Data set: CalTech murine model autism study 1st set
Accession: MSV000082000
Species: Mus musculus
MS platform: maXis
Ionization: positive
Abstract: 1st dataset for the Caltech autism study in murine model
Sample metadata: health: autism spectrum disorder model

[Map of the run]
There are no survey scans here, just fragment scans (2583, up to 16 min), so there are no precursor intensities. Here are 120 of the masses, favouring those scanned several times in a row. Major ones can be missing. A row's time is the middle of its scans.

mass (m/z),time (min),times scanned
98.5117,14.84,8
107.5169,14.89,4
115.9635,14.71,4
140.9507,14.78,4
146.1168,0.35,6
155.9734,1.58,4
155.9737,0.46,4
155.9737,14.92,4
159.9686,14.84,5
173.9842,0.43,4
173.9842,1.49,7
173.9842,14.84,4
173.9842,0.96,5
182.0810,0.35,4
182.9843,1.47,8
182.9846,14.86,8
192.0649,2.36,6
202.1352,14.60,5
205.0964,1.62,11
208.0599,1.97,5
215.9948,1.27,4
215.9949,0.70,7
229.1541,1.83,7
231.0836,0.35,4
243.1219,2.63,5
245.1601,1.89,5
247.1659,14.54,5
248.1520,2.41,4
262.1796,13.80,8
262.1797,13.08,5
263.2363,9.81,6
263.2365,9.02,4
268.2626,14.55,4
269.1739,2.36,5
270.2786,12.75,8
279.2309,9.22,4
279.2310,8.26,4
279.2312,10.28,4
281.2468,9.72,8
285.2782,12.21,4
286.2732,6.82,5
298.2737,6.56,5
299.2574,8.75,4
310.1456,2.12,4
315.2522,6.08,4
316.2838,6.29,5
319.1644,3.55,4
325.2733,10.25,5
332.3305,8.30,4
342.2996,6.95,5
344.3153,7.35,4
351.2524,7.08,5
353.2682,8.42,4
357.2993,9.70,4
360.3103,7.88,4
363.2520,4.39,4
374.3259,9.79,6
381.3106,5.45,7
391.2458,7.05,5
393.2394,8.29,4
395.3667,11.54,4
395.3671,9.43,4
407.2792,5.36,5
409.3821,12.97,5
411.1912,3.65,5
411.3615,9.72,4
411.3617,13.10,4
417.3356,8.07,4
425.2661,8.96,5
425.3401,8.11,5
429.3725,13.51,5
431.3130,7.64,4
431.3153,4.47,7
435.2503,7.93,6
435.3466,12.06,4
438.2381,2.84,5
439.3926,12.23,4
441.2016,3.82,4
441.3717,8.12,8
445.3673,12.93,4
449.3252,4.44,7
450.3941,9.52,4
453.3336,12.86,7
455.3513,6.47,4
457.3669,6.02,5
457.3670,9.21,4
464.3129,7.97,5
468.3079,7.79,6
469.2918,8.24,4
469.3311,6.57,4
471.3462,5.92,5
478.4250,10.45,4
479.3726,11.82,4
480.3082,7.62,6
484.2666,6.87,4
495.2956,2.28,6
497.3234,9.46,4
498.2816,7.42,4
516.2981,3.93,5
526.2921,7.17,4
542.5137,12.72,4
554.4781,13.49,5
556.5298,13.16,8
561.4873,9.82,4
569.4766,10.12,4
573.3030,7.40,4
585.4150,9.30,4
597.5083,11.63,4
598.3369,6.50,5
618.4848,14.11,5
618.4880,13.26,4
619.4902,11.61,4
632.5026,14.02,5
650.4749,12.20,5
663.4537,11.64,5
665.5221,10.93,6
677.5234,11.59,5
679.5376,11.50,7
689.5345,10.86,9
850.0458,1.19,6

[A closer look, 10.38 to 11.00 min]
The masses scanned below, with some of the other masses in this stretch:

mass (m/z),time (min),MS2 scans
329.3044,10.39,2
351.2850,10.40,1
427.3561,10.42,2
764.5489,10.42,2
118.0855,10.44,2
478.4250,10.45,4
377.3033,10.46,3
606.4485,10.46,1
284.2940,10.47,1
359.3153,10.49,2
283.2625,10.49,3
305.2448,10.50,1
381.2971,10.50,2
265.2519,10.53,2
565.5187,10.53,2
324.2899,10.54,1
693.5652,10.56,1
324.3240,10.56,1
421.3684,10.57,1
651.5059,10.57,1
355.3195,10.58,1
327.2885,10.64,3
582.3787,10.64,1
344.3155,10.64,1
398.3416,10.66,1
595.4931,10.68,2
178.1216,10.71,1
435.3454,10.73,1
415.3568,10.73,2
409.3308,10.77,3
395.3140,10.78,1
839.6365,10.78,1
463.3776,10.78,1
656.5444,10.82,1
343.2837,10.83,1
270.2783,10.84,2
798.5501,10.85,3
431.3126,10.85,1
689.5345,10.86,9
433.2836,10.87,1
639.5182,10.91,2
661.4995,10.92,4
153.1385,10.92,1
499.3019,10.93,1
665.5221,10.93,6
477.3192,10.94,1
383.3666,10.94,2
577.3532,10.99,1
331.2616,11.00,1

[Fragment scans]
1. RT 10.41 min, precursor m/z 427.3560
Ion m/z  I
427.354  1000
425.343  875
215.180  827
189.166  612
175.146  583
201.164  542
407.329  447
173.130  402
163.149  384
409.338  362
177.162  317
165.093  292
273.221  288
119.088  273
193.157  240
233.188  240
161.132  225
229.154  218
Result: Ion formula probably C29H47O2+. This scan alone may not settle the call.

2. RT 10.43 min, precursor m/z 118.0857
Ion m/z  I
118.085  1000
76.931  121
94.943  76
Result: Ion formula probably C5H12NO2+. This scan alone may not settle the call.

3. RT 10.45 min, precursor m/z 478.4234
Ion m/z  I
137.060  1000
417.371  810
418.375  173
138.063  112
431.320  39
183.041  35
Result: Low-mass fragments fit 137.060 C8H9O2+. Candidate ion formulas, none certain: C30H56NO3+ 0.44.

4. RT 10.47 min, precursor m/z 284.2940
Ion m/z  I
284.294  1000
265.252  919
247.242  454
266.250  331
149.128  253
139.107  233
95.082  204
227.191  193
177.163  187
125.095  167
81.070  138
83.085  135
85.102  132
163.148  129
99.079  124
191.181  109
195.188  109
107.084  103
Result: Ion formula probably C18H38NO+. Much of the strong signal is not assigned to this ion.

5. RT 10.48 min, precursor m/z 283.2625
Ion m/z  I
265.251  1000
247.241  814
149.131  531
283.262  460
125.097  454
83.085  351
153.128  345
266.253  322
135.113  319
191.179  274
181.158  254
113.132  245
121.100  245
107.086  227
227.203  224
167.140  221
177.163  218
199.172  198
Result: The ion is C18H35O2+. This scan alone may not settle the call. (p = 0.98).
Peak assignments:
83.085 C6H11+
107.086 C8H11+
113.132 C8H17+
121.100 C9H13+
149.131 C11H17+
153.128 C10H17O+
181.158 C12H21O+
247.241 C18H31+ loss of 2 H2O
265.251 C18H33O+ loss of H2O
283.262 C18H35O2+ precursor

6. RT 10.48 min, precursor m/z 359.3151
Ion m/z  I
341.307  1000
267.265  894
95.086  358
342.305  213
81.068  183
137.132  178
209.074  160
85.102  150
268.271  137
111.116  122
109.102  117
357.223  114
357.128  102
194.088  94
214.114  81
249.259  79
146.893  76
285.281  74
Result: The ion is C21H43O4+. This scan alone may not settle the call.

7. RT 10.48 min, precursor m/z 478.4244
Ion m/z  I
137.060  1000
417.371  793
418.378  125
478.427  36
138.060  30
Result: Candidate ion formulas, none certain: C30H56NO3+ 0.89. If right, neutral C30H55NO3, [M+H]+. Assuming C30H56NO3+: fragments: 417.371 C28H49O2+, 137.060 C8H9O2+.

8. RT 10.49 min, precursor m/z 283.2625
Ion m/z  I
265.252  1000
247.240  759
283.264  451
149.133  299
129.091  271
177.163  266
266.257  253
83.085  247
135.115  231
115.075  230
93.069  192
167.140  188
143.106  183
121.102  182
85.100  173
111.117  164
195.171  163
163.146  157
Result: The ion is C18H35O2+. This scan alone may not settle the call. (p = 0.98).
Peak assignments:
83.085 C6H11+
85.100 C6H13+
93.069 C7H9+
111.117 C8H15+
115.075 C6H11O2+
129.091 C7H13O2+
135.115 C10H15+
143.106 C8H15O2+
149.133 C11H17+
265.252 C18H33O+ loss of H2O
283.264 C18H35O2+ precursor

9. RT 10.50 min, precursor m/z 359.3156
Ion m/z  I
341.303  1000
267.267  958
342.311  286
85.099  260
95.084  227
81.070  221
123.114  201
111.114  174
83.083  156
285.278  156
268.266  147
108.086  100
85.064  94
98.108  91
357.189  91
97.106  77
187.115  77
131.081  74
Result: Probably MG 18:0, C21H42O4, as [M+H]+. (p = 0.74).
Peak assignments:
81.070 C6H9+
85.064 C5H9O+
95.084 C7H11+
267.267 C18H35O+ loss of C3H8O3
285.278 C18H37O2+ loss of C3H6O2
341.303 C21H41O3+ loss of H2O

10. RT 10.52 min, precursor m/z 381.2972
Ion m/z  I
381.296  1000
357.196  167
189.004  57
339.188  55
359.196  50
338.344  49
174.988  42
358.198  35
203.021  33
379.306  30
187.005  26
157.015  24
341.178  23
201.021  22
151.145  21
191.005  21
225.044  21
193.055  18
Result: Appears at about the same time as scan 9, and together they fit one molecule, C21H42O4, as [M+H]+ there and [M+Na]+ here. So this ion is probably C21H42NaO4+.

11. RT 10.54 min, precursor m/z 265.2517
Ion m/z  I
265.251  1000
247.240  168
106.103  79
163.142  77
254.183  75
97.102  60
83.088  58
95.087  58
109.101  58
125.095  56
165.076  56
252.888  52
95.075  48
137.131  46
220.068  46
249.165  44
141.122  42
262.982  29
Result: C18H33O+; most likely C18H32O as [M+H]+. No structure assigned.

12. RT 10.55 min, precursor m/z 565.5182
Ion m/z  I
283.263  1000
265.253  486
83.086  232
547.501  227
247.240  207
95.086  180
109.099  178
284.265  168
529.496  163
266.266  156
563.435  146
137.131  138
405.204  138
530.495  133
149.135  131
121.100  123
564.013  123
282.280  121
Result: The ion is C36H69O4+.

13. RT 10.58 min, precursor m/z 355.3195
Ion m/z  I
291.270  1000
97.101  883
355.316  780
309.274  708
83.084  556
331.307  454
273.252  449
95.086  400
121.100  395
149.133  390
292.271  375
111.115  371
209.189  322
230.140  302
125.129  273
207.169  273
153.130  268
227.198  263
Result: Low-mass fragments fit 121.100 C9H13+, 97.101 C7H13+, 95.086 C7H11+.

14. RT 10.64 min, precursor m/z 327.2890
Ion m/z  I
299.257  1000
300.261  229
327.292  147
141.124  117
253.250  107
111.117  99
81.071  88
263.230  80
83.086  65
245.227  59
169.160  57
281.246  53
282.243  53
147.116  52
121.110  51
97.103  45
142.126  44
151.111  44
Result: Ion formula probably C20H39O3+. This scan alone may not settle the call. (p = 0.82).
Candidates for C20H38O3 [M+H]+, with the chance of each:
ethyl 8-(3-octyloxiran-2-yl)octanoate, CCCCCCCCC1OC1CCCCCCCC(=O)OCC, p=0.06
ethyl 3-oxooctadecanoate, CCCCCCCCCCCCCCCC(=O)CC(=O)OCC, p=0.04
other, p=0.90
Peak assignments:
83.086 C6H11+
111.117 C8H15+
147.116 C11H15+
151.111 C10H15O+
281.246 C18H33O2+ loss of C2H6O
299.257 C18H35O3+ loss of C2H4

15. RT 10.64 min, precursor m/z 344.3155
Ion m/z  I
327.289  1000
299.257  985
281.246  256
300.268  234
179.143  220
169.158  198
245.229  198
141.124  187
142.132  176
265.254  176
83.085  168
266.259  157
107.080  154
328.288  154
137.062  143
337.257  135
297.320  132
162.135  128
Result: C20H42NO3+; most likely C20H38O3 as [M+NH4]+. No structure assigned.

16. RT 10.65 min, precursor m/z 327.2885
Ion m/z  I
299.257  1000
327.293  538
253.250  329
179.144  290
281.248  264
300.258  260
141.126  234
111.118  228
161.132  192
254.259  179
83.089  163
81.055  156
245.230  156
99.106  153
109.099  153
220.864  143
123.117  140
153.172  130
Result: Elutes with scan 15, and the two masses fit one molecule, C20H38O3, as [M+NH4]+ there and [M+H]+ here. From this scan alone: Neutral losses: C2H4 to 299.257.

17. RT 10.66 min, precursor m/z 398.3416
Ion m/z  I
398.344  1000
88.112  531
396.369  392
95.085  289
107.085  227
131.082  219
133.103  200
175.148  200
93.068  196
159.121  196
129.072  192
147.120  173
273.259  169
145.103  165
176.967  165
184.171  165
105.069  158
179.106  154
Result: Low-mass fragments fit 107.085 C8H11+, 105.069 C8H9+, 95.085 C7H11+, 88.112 C5H14N+.

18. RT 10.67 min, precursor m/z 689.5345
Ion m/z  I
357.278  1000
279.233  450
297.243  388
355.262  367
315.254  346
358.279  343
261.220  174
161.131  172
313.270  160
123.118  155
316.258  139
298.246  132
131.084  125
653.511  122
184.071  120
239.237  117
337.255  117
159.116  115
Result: Neutral losses: 2 H2O to 653.511. Low-mass fragments fit 159.116 C12H15+.

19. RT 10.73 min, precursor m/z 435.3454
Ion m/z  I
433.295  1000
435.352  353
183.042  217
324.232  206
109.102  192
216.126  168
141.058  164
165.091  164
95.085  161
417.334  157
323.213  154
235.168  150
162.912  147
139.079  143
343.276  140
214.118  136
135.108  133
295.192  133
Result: Ion formula probably C27H47O4+. Much of the strong signal is not assigned to this ion.

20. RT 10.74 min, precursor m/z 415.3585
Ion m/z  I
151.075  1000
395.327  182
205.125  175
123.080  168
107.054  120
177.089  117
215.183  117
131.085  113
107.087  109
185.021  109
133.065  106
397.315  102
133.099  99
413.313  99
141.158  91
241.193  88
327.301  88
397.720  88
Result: Low-mass fragments fit 151.075 C9H11O2+, 131.085 C10H11+, 123.080 C8H11O+.

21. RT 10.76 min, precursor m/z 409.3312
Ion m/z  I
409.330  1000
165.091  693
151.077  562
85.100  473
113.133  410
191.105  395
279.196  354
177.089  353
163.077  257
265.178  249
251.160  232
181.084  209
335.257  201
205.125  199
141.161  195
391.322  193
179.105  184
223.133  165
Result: Low-mass fragments fit 85.100 C6H13+.

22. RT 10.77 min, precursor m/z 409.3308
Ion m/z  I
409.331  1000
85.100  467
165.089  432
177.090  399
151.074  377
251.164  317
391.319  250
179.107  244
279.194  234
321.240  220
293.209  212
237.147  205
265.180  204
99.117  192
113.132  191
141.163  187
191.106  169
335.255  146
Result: Neutral losses: H2O to 391.319. Low-mass fragments fit 141.163 C10H21+, 113.132 C8H17+, 99.117 C7H15+, 85.100 C6H13+.

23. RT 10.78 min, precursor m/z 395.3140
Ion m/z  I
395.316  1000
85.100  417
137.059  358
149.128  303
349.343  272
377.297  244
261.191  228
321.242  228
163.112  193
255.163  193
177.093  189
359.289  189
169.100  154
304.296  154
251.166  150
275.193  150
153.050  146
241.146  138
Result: Ion formula probably C24H43O4+. This scan alone may not settle the call. Much of the strong signal is not assigned to this ion.

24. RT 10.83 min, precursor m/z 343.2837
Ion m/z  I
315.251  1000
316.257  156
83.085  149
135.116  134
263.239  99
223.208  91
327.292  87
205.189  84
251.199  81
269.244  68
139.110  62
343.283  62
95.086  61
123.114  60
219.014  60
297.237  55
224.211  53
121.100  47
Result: C20H39O4+; most likely C20H38O4 as [M+H]+. No structure assigned. (p = 0.80).
Candidates for C20H38O4 [M+H]+, with the chance of each:
Diethyl hexadecanedioate, CCOC(=O)CCCCCCCCCCCCCCC(=O)OCC, p=0.10
diethyl 2,3-dihexylbutanedioate, CCCCCCC(C(=O)OCC)C(CCCCCC)C(=O)OCC, p=0.10
diethyl 2-dodecyl-2-methylpropanedioate, CCCCCCCCCCCCC(C)(C(=O)OCC)C(=O)OCC, p=0.05
other, p=0.75
Peak assignments:
83.085 C6H11+
121.100 C9H13+
135.116 C10H15+
315.251 C18H35O4+ loss of C2H4
343.283 C20H39O4+ precursor

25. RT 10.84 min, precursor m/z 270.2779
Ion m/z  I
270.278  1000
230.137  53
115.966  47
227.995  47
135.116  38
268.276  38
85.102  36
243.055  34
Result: Ion formula probably C17H36NO+. This scan alone may not settle the call.

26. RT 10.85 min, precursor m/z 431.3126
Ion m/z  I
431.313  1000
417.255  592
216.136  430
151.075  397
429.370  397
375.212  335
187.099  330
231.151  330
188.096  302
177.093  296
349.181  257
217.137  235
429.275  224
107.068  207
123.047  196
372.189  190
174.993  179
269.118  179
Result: Unassigned.

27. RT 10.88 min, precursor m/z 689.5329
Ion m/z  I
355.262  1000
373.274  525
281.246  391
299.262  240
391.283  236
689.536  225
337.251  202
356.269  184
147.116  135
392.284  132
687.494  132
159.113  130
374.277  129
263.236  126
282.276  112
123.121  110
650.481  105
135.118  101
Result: Low-mass fragments fit 147.116 C11H15+.

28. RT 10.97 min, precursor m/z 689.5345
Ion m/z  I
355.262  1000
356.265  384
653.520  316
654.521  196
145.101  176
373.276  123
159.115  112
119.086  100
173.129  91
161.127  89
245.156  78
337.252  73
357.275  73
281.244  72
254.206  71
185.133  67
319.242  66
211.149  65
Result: Low-mass fragments fit 161.127 C7H17N2O2+, 145.101 C11H13+.

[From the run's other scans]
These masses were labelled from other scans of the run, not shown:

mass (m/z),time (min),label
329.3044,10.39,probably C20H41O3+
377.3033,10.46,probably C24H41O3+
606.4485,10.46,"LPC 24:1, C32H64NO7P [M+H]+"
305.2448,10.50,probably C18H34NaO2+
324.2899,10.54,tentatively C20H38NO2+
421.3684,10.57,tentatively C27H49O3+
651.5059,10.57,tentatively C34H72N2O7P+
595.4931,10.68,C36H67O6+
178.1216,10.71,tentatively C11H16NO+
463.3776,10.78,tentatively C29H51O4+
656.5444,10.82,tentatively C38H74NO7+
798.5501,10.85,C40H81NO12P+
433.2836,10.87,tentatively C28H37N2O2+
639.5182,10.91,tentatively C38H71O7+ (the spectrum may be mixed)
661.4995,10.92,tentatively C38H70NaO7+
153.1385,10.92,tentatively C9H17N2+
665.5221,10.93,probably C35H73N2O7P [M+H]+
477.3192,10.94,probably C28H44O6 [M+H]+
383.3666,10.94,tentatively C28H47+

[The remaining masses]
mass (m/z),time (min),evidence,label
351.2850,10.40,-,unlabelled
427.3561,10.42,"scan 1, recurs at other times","tentatively C29H47O2+ (perhaps background, or a peak's tail)"
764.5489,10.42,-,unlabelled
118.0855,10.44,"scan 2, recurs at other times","tentatively C5H12NO2+ (perhaps background, or a peak's tail)"
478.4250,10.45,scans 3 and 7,unlabelled
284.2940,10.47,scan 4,tentatively C18H38NO+ (the spectrum may be mixed)
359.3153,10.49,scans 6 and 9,"likely MG 18:0, C21H42O4 [M+H]+"
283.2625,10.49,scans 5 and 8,probably C18H35O2+
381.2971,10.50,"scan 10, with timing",probably [M+Na]+ of the molecule that gives 359.3153 (likely MG 18:0)
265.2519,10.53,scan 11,probably C18H32O [M+H]+
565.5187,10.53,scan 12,probably C36H69O4+
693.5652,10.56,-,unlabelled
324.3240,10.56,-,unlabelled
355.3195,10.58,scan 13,unlabelled
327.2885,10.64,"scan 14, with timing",probably [M+H]+ of the molecule that gives 344.3155 (C20H38O3)
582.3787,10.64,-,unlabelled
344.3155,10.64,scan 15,probably C20H38O3 [M+NH4]+
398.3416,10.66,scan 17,unlabelled
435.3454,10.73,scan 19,tentatively C27H47O4+ (the spectrum may be mixed)
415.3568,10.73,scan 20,unlabelled
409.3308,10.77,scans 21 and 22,unlabelled
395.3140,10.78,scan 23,tentatively C24H43O4+ (the spectrum may be mixed)
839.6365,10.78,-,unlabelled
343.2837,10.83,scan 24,probably C20H38O4 [M+H]+
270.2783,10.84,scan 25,tentatively C17H36NO+
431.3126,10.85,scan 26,unlabelled
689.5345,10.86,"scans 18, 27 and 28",unlabelled
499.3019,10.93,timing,probably [M+Na]+ of the molecule that gives 477.3192 (C28H44O6)
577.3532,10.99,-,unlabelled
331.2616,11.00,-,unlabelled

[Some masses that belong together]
- At 10.49 min, 2 masses probably come from one molecule, likely MG 18:0 (C21H42O4): 359.3153 [M+H]+ and 381.2971 [M+Na]+.
- At 10.64 min, 2 masses probably come from one molecule, C20H38O3: 344.3155 [M+NH4]+ and 327.2885 [M+H]+.
- At 10.94 min, 2 masses probably come from one molecule, C28H44O6: 477.3192 [M+H]+ and 499.3019 [M+Na]+.